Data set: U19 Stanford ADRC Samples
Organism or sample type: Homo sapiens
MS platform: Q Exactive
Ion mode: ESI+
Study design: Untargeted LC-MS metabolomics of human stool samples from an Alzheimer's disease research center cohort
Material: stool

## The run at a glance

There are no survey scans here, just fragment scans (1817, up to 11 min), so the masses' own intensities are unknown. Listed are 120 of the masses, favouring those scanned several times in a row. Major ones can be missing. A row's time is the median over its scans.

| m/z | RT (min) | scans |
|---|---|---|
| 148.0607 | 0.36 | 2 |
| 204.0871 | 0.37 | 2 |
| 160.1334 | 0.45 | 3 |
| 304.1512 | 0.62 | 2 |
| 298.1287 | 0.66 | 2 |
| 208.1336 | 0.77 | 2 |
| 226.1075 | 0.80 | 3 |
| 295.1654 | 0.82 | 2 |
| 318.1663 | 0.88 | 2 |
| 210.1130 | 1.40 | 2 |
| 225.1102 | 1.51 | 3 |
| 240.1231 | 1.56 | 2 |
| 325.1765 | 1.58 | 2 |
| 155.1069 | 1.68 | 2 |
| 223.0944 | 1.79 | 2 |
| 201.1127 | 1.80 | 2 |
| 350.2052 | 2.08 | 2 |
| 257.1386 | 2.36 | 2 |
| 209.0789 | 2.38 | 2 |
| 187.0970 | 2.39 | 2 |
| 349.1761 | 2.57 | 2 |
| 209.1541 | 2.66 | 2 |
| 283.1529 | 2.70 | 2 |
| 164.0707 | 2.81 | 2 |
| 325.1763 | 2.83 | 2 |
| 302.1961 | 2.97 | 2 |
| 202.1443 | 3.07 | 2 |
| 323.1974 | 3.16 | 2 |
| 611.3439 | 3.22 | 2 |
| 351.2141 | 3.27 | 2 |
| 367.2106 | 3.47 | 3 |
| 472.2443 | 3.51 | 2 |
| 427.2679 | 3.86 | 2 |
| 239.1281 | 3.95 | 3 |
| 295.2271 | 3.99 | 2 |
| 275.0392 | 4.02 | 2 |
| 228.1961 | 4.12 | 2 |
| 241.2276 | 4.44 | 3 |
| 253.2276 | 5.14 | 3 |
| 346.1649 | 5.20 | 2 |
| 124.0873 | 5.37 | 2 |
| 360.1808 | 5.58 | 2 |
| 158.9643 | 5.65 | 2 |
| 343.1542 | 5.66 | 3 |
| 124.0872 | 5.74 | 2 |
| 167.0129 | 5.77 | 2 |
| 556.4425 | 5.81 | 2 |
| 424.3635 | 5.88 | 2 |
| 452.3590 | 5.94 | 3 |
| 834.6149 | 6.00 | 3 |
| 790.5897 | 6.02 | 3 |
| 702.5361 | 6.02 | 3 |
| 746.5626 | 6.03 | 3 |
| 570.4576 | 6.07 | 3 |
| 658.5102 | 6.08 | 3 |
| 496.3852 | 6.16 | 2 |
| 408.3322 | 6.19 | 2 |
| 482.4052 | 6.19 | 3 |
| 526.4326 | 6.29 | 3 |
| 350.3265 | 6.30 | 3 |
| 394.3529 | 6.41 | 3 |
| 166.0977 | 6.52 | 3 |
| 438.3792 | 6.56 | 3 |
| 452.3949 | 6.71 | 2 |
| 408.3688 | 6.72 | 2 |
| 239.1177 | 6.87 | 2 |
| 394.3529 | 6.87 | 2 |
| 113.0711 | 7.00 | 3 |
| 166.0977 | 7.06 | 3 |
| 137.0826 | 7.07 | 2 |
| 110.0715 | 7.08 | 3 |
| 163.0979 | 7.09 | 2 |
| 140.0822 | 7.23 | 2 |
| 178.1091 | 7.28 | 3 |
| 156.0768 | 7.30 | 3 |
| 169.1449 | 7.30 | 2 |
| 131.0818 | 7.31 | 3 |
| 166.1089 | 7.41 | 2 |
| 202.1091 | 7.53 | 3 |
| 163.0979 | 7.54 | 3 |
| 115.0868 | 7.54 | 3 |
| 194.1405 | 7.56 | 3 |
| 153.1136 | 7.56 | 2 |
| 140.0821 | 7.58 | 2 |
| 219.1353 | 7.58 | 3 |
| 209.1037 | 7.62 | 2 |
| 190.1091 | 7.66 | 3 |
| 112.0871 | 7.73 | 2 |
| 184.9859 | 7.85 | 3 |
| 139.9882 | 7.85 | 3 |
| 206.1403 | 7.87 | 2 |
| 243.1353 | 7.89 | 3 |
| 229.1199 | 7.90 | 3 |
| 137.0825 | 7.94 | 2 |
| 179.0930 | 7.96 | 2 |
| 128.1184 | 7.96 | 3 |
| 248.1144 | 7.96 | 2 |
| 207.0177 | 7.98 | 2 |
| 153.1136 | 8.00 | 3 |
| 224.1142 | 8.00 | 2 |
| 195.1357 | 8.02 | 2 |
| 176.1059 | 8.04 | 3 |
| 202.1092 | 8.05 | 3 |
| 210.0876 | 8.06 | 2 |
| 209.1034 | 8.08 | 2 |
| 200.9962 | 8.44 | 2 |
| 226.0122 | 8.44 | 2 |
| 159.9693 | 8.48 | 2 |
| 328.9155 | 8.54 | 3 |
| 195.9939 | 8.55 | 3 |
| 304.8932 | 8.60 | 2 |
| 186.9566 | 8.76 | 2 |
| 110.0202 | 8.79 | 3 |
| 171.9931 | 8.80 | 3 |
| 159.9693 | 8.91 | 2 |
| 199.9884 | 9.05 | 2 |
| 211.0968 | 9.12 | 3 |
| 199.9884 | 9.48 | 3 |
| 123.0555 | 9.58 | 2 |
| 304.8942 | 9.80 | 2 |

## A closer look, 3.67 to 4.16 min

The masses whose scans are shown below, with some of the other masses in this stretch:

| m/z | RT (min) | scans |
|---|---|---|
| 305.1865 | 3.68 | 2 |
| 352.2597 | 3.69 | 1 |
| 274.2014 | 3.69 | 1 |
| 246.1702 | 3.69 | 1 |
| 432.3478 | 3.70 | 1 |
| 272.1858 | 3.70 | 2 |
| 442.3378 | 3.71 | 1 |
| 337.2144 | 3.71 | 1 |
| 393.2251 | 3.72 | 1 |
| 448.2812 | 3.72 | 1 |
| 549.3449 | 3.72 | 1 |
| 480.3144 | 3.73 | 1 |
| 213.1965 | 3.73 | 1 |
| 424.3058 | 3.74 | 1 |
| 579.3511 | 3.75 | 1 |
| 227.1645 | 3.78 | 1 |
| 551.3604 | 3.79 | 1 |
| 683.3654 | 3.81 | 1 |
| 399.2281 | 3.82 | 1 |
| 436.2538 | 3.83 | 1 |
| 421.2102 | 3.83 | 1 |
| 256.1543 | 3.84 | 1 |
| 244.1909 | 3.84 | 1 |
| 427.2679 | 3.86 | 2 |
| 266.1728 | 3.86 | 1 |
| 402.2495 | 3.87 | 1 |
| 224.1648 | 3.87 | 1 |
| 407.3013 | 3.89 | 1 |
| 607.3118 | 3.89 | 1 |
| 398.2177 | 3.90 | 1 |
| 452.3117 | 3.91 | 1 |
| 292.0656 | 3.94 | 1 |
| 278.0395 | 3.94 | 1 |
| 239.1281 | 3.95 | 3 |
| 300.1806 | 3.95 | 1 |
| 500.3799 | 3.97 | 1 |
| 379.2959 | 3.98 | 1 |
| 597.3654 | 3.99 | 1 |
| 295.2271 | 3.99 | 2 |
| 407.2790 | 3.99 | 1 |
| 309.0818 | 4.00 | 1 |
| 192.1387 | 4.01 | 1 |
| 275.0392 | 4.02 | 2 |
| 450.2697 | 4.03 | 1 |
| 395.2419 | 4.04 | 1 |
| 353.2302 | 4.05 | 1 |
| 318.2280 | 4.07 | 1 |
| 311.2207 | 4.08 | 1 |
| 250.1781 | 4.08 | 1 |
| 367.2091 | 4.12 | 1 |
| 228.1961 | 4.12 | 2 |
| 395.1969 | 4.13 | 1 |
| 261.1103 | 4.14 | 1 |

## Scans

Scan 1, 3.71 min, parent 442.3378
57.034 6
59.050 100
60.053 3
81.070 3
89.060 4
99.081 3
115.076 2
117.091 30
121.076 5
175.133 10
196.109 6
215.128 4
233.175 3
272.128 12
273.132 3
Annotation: Likely PPG (7), CC(O)COC(C)COC(C)COC(C)COC(C)COC(C)COC(C)CO (C21H44O8, [M+NH4]+). Class: Organooxygen compounds.
Ranked candidates for C21H44O8 [M+NH4]+:
  PPG (7), CC(O)COC(C)COC(C)COC(C)COC(C)COC(C)COC(C)CO: 0.83
  CC(O)COCC(C)OCC(C)OCC(C)OCC(C)OCC(C)OCC(C)O: 0.03
  none of these: 0.14
Peak assignments:
  57.034 C3H5O+
  59.050 C3H7O+
  117.091 C6H13O2+
  175.133 C9H19O3+

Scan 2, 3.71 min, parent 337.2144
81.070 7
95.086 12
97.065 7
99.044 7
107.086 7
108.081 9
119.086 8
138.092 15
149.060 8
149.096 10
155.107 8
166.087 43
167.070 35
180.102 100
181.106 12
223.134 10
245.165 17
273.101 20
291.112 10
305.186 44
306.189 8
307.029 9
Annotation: Low-mass fragments fit 166.087 C9H12NO2+, 155.107 C9H15O2+, 149.096 C10H13O+, 138.092 C8H12NO+, 119.086 C9H11+, 108.081 C7H10N+, 107.086 C8H11+, 99.044 C5H7O2+, 97.065 C6H9O+, 95.086 C7H11+, 81.070 C6H9+.

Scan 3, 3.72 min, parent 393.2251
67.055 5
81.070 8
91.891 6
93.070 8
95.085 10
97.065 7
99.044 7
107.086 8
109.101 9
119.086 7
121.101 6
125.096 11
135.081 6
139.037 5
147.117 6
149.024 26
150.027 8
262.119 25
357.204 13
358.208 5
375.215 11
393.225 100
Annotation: Neutral losses: H2O to 375.215, 2 H2O to 357.204. Low-mass fragments fit 147.117 C11H15+, 135.081 C9H11O+, 125.096 C8H13O+, 121.101 C9H13+, 119.086 C9H11+, 109.101 C8H13+, 107.086 C8H11+, 99.044 C5H7O2+, 97.065 C6H9O+, 95.085 C7H11+, 93.070 C7H9+, 81.070 C6H9+, 67.055 C5H7+.

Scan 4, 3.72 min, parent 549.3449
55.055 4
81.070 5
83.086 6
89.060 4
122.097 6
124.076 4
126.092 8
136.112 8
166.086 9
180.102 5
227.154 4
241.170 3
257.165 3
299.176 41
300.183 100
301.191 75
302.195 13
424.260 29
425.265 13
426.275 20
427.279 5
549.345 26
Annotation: Likely formula C32H44N4O4 ([M+H]+, ion C32H45N4O4+). A better scan would help confirm this.
Peak assignments:
  55.055 C4H7+
  81.070 C6H9+
  83.086 C6H11+
  122.097 C8H12N+
  124.076 C7H10NO+
  126.092 C7H12NO+
  136.112 C9H14N+
  166.086 C9H12NO2+
  180.102 C10H14NO2+
  227.154 C15H19N2+
  299.176 C18H23N2O2+
  300.183 C18H24N2O2+•
  301.191 C18H25N2O2+
  424.260 C25H34N3O3+
  426.275 C25H36N3O3+
  549.345 C32H45N4O4+ (precursor)

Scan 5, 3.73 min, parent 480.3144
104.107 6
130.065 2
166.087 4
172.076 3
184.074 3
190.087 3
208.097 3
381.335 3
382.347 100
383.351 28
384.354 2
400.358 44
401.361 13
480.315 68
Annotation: Likely formula C27H45NO4S ([M+H]+, ion C27H46NO4S+). Class: Steroids and steroid derivatives.
Peak assignments:
  104.107 C5H14NO+
  382.347 C27H44N+
  400.358 C27H46NO+
  480.315 C27H46NO4S+ (precursor)

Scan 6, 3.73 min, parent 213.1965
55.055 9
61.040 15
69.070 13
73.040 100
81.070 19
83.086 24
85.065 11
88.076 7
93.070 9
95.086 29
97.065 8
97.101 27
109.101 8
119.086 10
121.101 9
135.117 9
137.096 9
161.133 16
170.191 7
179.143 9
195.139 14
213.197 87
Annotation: Likely formula C12H24N2O ([M+H]+, ion C12H25N2O+).
Ranked candidates for C12H24N2O [M+H]+:
  C=CCCCCCCCCCNC(N)=O (in silico): 0.20
  none of these: 0.80
Peak assignments:
  55.055 C4H7+
  69.070 C5H9+
  73.040 C2H5N2O+
  81.070 C6H9+
  83.086 C6H11+
  85.065 C5H9O+
  88.076 C4H10NO+
  93.070 C7H9+
  95.086 C7H11+
  97.065 C6H9O+
  97.101 C7H13+
  109.101 C8H13+
  121.101 C9H13+
  135.117 C10H15+
  170.191 C11H24N+
  213.197 C12H25N2O+ (precursor)

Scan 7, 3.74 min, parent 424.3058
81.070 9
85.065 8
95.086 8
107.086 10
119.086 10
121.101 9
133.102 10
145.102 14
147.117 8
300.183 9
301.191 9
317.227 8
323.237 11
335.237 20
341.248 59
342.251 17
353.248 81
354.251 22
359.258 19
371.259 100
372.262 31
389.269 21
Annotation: Tentatively 3-Dehydrocholic acid, CC(CCC(=O)O)C1CCC2C3C(O)CC4CC(=O)CCC4(C)C3CC(O)C12C or a related isomer (C24H38O5, [M+NH4]+). Class: Steroids and steroid derivatives.
Peak assignments:
  81.070 C6H9+
  85.065 C5H9O+
  95.086 C7H11+
  107.086 C8H11+
  119.086 C9H11+
  121.101 C9H13+
  133.102 C10H13+
  145.102 C11H13+
  147.117 C11H15+
  323.237 C23H31O+
  335.237 C24H31O+
  341.248 C23H33O2+
  353.248 C24H33O2+
  359.258 C23H35O3+
  371.259 C24H35O3+
  389.269 C24H37O4+

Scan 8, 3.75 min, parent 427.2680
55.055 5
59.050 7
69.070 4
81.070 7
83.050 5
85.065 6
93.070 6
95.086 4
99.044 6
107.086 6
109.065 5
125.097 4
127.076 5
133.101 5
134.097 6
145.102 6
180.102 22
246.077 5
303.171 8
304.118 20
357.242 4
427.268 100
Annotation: Best ion formula, uncertain: C21H40NaO7+. This ion alone may not settle the call.
Peak assignments:
  55.055 C4H7+
  59.050 C3H7O+
  69.070 C5H9+
  81.070 C6H9+
  83.050 C5H7O+
  85.065 C5H9O+
  93.070 C7H9+
  95.086 C7H11+
  99.044 C5H7O2+
  107.086 C8H11+
  109.065 C7H9O+
  125.097 C8H13O+
  127.076 C7H11O2+
  133.101 C10H13+
  145.102 C11H13+
  427.268 C21H40NaO7+ (precursor)

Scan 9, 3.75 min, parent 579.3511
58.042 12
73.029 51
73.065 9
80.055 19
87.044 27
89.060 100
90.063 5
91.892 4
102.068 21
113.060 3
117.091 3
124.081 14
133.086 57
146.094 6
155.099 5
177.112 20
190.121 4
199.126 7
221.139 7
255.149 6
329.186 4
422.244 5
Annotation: Low-mass fragments fit 133.086 C6H13O3+, 89.060 C4H9O2+, 87.044 C4H7O2+, 73.065 C4H9O+, 73.029 C3H5O2+. Commonly read as 133.086 (polyethylene glycol unit), 89.060 (polyethylene glycol unit), though other structures fit.

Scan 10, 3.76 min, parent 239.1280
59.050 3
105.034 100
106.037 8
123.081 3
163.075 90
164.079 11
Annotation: Likely formula C13H18O4 ([M+H]+, ion C13H19O4+). Class: Benzene and substituted derivatives.
Peak assignments:
  105.034 C7H5O+
  163.075 C10H11O2+

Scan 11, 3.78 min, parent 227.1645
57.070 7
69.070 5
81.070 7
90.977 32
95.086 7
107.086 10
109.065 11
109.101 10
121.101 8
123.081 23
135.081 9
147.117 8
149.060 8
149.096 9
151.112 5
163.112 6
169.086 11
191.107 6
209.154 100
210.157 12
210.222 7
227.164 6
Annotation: Likely formula C13H22O3 ([M+H]+, ion C13H23O3+).
Peak assignments:
  57.070 C4H9+
  69.070 C5H9+
  81.070 C6H9+
  95.086 C7H11+
  107.086 C8H11+
  109.065 C7H9O+
  109.101 C8H13+
  121.101 C9H13+
  123.081 C8H11O+
  147.117 C11H15+
  149.096 C10H13O+
  151.112 C10H15O+
  163.112 C11H15O+
  169.086 C9H13O3+
  209.154 C13H21O2+
  227.164 C13H23O3+ (precursor)

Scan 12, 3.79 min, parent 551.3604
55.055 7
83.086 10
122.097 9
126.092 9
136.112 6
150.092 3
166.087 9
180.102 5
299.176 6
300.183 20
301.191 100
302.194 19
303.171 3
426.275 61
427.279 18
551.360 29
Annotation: Best ion formula, uncertain: C32H47N4O4+.
Peak assignments:
  55.055 C4H7+
  83.086 C6H11+
  122.097 C8H12N+
  126.092 C7H12NO+
  136.112 C9H14N+
  166.087 C9H12NO2+
  180.102 C10H14NO2+
  299.176 C18H23N2O2+
  300.183 C18H24N2O2+•
  301.191 C18H25N2O2+
  426.275 C25H36N3O3+
  551.360 C32H47N4O4+ (precursor)

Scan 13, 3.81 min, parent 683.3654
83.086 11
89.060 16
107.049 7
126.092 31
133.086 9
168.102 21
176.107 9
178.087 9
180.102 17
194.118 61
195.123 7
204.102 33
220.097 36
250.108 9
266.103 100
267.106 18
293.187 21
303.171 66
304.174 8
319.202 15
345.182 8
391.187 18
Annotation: Low-mass fragments fit 168.102 C9H14NO2+, 133.086 C6H13O3+, 126.092 C7H12NO+, 107.049 C7H7O+, 89.060 C4H9O2+, 83.086 C6H11+. Commonly read as 89.060 (polyethylene glycol unit), though other structures fit. Tentative formulas, best first: C36H51N4O9+ 0.13.

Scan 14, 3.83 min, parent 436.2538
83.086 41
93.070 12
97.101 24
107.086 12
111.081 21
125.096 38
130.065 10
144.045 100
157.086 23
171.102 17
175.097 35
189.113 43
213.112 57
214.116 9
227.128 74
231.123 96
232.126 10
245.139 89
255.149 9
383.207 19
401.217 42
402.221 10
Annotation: Ion formula C20H38NO9+; adduct and structure open. Class: Glycerolipids.
Peak assignments:
  83.086 C6H11+
  93.070 C7H9+
  97.101 C7H13+
  107.086 C8H11+
  111.081 C7H11O+
  125.096 C8H13O+
  157.086 C8H13O3+
  171.102 C9H15O3+
  175.097 C8H15O4+
  189.113 C9H17O4+
  213.112 C11H17O4+
  227.128 C12H19O4+
  231.123 C11H19O5+
  245.139 C12H21O5+
  383.207 C20H31O7+
  401.217 C20H33O8+

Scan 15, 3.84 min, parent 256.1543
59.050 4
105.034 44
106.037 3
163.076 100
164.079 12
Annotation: Likely formula C13H18O4 ([M+NH4]+, ion C13H22NO4+). Class: Benzene and substituted derivatives.
Ranked candidates for C13H18O4 [M+NH4]+:
  1-(2-hydroxypropoxy)propan-2-yl benzoate, CC(O)COCC(C)OC(=O)c1ccccc1: 0.13
  1-(1-hydroxypropan-2-yloxy)propan-2-yl benzoate, CC(CO)OCC(C)OC(=O)c1ccccc1: 0.10
  2-(2-hydroxypropoxy)propyl benzoate, CC(O)COC(C)COC(=O)c1ccccc1: 0.04
  2-(1-hydroxypropan-2-yloxy)propyl benzoate, CC(CO)OC(C)COC(=O)c1ccccc1: 0.03
  none of these: 0.70
Peak assignments:
  59.050 C3H7O+
  105.034 C7H5O+
  163.076 C10H11O2+

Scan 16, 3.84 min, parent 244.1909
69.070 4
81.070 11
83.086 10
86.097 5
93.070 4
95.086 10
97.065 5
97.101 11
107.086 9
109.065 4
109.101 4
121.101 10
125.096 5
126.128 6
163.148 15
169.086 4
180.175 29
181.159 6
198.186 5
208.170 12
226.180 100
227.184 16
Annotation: Likely formula C13H25NO3 ([M+H]+, ion C13H26NO3+).
Ranked candidates for C13H25NO3 [M+H]+:
  13-amino-13-oxotridecanoic acid, NC(=O)CCCCCCCCCCCC(=O)O (in silico): 0.21
  none of these: 0.79
Peak assignments:
  69.070 C5H9+
  81.070 C6H9+
  83.086 C6H11+
  86.097 C5H12N+
  93.070 C7H9+
  95.086 C7H11+
  97.065 C6H9O+
  97.101 C7H13+
  107.086 C8H11+
  109.065 C7H9O+
  109.101 C8H13+
  121.101 C9H13+
  125.096 C8H13O+
  126.128 C8H16N+
  163.148 C12H19+
  180.175 C12H22N+
  181.159 C12H21O+
  198.186 C12H24NO+
  208.170 C13H22NO+
  226.180 C13H24NO2+

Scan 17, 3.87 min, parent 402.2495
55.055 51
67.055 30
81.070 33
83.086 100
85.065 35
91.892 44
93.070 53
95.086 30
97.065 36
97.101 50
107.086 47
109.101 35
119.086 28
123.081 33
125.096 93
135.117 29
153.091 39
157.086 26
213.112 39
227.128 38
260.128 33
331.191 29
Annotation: Tentative formulas, best first: C20H36NO7+ 0.72. The first would be C20H32O7 as [M+NH4]+. Assuming C20H36NO7+: peaks explained: 331.191 C20H27O4+, 227.128 C12H19O4+, 213.112 C11H17O4+, 157.086 C8H13O3+, 153.091 C9H13O2+, 135.117 C10H15+, 125.096 C8H13O+, 123.081 C8H11O+, 119.086 C9H11+, 109.101 C8H13+, 107.086 C8H11+, 97.101 C7H13+, 97.065 C6H9O+, 95.086 C7H11+, 93.070 C7H9+, 85.065 C5H9O+, 83.086 C6H11+, 81.070 C6H9+, 67.055 C5H7+, 55.055 C4H7+.

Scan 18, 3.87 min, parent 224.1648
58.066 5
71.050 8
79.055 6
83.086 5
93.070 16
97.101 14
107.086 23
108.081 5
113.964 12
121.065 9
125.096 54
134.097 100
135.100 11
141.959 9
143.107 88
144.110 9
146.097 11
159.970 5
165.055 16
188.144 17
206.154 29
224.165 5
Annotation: Ion formula C13H22NO2+; adduct and structure open.
Peak assignments:
  58.066 C3H8N+
  71.050 C4H7O+
  79.055 C6H7+
  83.086 C6H11+
  93.070 C7H9+
  97.101 C7H13+
  107.086 C8H11+
  108.081 C7H10N+
  121.065 C8H9O+
  125.096 C8H13O+
  134.097 C9H12N+
  143.107 C8H15O2+
  146.097 C10H12N+
  188.144 C13H18N+
  206.154 C13H20NO+
  224.165 C13H22NO2+ (precursor)

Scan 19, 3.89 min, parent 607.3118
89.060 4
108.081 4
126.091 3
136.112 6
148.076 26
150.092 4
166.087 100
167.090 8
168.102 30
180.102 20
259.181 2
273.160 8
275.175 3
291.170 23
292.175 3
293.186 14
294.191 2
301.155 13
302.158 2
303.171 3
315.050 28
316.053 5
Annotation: Ion formula C33H43N4O7+; adduct and structure open. Class: Tetrapyrroles and derivatives.
Peak assignments:
  108.081 C7H10N+
  136.112 C9H14N+
  148.076 C9H10NO+
  150.092 C9H12NO+
  166.087 C9H12NO2+
  168.102 C9H14NO2+
  180.102 C10H14NO2+
  273.160 C16H21N2O2+
  291.170 C16H23N2O3+
  293.186 C16H25N2O3+
  301.155 C17H21N2O3+
  315.050 C16H11O7+

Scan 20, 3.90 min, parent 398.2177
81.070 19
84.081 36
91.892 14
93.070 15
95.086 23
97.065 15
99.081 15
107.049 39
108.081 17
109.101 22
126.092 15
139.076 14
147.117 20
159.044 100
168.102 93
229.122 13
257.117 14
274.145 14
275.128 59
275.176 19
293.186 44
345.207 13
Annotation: Best ion formula, uncertain: C20H32NO7+.
Peak assignments:
  81.070 C6H9+
  84.081 C5H10N+
  93.070 C7H9+
  95.086 C7H11+
  97.065 C6H9O+
  99.081 C6H11O+
  107.049 C7H7O+
  108.081 C7H10N+
  109.101 C8H13+
  126.092 C7H12NO+
  139.076 C8H11O2+
  147.117 C11H15+
  159.044 C10H7O2+
  168.102 C9H14NO2+

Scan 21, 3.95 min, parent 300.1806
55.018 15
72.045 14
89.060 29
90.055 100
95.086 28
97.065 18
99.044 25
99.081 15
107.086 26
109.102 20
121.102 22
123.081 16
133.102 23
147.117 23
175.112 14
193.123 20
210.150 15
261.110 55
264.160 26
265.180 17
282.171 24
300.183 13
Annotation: Best ion formula, uncertain: C15H26NO5+.
Peak assignments:
  55.018 C3H3O+
  72.045 C3H6NO+
  89.060 C4H9O2+
  90.055 C3H8NO2+
  95.086 C7H11+
  97.065 C6H9O+
  99.044 C5H7O2+
  99.081 C6H11O+
  107.086 C8H11+
  109.102 C8H13+
  121.102 C9H13+
  123.081 C8H11O+
  133.102 C10H13+
  147.117 C11H15+
  175.112 C12H15O+
  193.123 C12H17O2+
  210.150 C12H20NO2+
  264.160 C15H22NO3+
  282.171 C15H24NO4+
  300.183 C15H26NO5+ (precursor)

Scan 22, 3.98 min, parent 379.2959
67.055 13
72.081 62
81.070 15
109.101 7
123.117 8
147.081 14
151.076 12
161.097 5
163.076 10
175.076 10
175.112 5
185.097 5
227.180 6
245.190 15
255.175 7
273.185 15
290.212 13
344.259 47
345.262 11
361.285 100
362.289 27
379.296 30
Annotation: Likely formula C22H38N2O3 ([M+H]+, ion C22H39N2O3+).
Peak assignments:
  67.055 C5H7+
  72.081 C4H10N+
  81.070 C6H9+
  109.101 C8H13+
  123.117 C9H15+
  147.081 C10H11O+
  151.076 C9H11O2+
  161.097 C11H13O+
  163.076 C10H11O2+
  175.076 C11H11O2+
  175.112 C12H15O+
  185.097 C13H13O+
  245.190 C17H25O+
  290.212 C18H28NO2+
  344.259 C22H34NO2+
  361.285 C22H37N2O2+
  379.296 C22H39N2O3+ (precursor)

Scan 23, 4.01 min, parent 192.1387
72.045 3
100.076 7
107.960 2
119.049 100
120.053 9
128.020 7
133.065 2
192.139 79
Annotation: Ion formula C12H18NO+; adduct and structure open. Class: Benzene and substituted derivatives.
Peak assignments:
  100.076 C5H10NO+
  119.049 C8H7O+
  192.139 C12H18NO+ (precursor)

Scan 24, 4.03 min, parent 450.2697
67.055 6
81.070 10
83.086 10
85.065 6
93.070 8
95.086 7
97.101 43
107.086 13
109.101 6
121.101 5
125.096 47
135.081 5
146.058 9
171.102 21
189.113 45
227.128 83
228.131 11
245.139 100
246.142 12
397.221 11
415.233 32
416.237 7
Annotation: Best ion formula, uncertain: C21H40NO9+.
Peak assignments:
  67.055 C5H7+
  81.070 C6H9+
  83.086 C6H11+
  85.065 C5H9O+
  93.070 C7H9+
  95.086 C7H11+
  97.101 C7H13+
  107.086 C8H11+
  109.101 C8H13+
  121.101 C9H13+
  125.096 C8H13O+
  135.081 C9H11O+
  171.102 C9H15O3+
  189.113 C9H17O4+
  227.128 C12H19O4+
  245.139 C12H21O5+
  415.233 C21H35O8+

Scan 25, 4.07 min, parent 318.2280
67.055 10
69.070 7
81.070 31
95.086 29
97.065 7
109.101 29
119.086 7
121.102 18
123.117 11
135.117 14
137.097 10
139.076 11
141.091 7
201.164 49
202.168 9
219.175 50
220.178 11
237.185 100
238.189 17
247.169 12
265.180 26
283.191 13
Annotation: Likely formula C16H28O5 ([M+NH4]+, ion C16H32NO5+).
Peak assignments:
  67.055 C5H7+
  69.070 C5H9+
  81.070 C6H9+
  95.086 C7H11+
  97.065 C6H9O+
  109.101 C8H13+
  119.086 C9H11+
  121.102 C9H13+
  123.117 C9H15+
  135.117 C10H15+
  137.097 C9H13O+
  139.076 C8H11O2+
  141.091 C8H13O2+
  201.164 C15H21+
  219.175 C15H23O+
  237.185 C15H25O2+
  247.169 C16H23O2+
  265.180 C16H25O3+
  283.191 C16H27O4+

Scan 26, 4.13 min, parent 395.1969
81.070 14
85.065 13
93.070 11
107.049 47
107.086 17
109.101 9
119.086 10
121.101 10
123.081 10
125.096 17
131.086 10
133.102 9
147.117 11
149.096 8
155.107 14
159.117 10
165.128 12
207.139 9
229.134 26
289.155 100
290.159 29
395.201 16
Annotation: Likely formula C23H26N2O4 ([M+H]+, ion C23H27N2O4+).
Peak assignments:
  81.070 C6H9+
  85.065 C5H9O+
  93.070 C7H9+
  107.049 C7H7O+
  107.086 C8H11+
  109.101 C8H13+
  119.086 C9H11+
  121.101 C9H13+
  123.081 C8H11O+
  125.096 C8H13O+
  131.086 C10H11+
  133.102 C10H13+
  147.117 C11H15+
  149.096 C10H13O+
  155.107 C9H15O2+
  159.117 C12H15+
  165.128 C11H17O+
  207.139 C13H19O2+
  229.134 C14H17N2O+
  289.155 C16H21N2O3+
  395.201 C23H27N2O4+ (precursor)

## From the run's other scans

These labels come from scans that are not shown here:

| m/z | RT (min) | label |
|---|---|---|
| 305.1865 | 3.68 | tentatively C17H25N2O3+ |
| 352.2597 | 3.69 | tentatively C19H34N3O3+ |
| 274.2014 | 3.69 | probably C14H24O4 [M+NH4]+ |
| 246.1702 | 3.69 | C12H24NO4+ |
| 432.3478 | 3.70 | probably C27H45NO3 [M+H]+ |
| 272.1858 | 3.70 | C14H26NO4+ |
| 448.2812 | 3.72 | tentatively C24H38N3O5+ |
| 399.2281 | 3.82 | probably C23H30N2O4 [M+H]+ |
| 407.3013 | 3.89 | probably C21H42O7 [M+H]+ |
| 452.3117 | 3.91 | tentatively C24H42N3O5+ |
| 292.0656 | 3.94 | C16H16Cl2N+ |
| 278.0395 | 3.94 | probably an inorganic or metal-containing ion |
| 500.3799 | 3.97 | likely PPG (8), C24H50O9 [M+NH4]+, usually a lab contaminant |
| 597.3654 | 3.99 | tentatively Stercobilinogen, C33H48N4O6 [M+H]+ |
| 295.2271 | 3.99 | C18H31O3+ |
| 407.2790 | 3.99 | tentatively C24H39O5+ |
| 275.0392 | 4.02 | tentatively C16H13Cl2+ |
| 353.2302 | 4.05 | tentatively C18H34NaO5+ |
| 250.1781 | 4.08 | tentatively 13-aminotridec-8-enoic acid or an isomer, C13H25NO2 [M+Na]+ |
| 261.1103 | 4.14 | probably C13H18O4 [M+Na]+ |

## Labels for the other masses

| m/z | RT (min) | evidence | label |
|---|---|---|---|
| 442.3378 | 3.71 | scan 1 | likely PPG (7), C21H44O8 [M+NH4]+, usually a lab contaminant |
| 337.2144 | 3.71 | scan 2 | unknown |
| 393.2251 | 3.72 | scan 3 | unknown |
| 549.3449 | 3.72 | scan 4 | probably C32H44N4O4 [M+H]+ |
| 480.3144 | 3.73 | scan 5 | probably C27H45NO4S [M+H]+ |
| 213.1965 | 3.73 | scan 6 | probably C12H24N2O [M+H]+ |
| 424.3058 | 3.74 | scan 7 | tentatively 3-Dehydrocholic acid or an isomer, C24H38O5 [M+NH4]+ |
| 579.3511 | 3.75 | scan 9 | unknown |
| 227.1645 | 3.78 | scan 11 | probably C13H22O3 [M+H]+ |
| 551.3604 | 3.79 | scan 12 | tentatively C32H47N4O4+ |
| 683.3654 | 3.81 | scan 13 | unknown |
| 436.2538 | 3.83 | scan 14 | C20H38NO9+ |
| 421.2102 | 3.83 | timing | probably [M+Na]+ of the molecule that gives 399.2281 (C23H30N2O4) |
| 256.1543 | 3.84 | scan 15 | probably C13H18O4 [M+NH4]+ |
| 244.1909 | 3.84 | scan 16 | probably C13H25NO3 [M+H]+ |
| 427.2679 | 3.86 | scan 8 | tentatively C21H40NaO7+ |
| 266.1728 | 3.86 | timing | probably [M+Na]+ of the molecule that gives 244.1909 (C13H25NO3) |
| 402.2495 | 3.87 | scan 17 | unknown |
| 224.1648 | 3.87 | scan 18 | C13H22NO2+ |
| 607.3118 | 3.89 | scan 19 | C33H43N4O7+ |
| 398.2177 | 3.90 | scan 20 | tentatively C20H32NO7+ |
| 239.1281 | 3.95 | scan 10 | probably C13H18O4 [M+H]+ |
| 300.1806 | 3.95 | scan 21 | tentatively C15H26NO5+ |
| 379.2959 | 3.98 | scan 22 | probably C22H38N2O3 [M+H]+ |
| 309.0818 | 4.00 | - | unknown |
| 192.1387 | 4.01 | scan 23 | C12H18NO+ |
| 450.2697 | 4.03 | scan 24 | tentatively C21H40NO9+ |
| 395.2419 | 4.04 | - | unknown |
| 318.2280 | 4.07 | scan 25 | probably C16H28O5 [M+NH4]+ |
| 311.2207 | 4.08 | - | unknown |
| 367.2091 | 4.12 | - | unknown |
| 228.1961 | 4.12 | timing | probably [M+H]+ of the molecule that gives 250.1781 (tentatively 13-aminotridec-8-enoic acid or an isomer) |
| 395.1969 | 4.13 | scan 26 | probably C23H26N2O4 [M+H]+ |

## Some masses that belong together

- At 3.82 min, 2 masses probably come from one molecule, C23H30N2O4: 399.2281 [M+H]+ and 421.2102 [M+Na]+.
- At 3.84 min, 2 masses probably come from one molecule, C13H25NO3: 244.1909 [M+H]+ and 266.1728 [M+Na]+.
- At 4.08 min, 2 masses probably come from one molecule, tentatively 13-aminotridec-8-enoic acid or an isomer (C13H25NO2): 250.1781 [M+Na]+ and 228.1961 [M+H]+.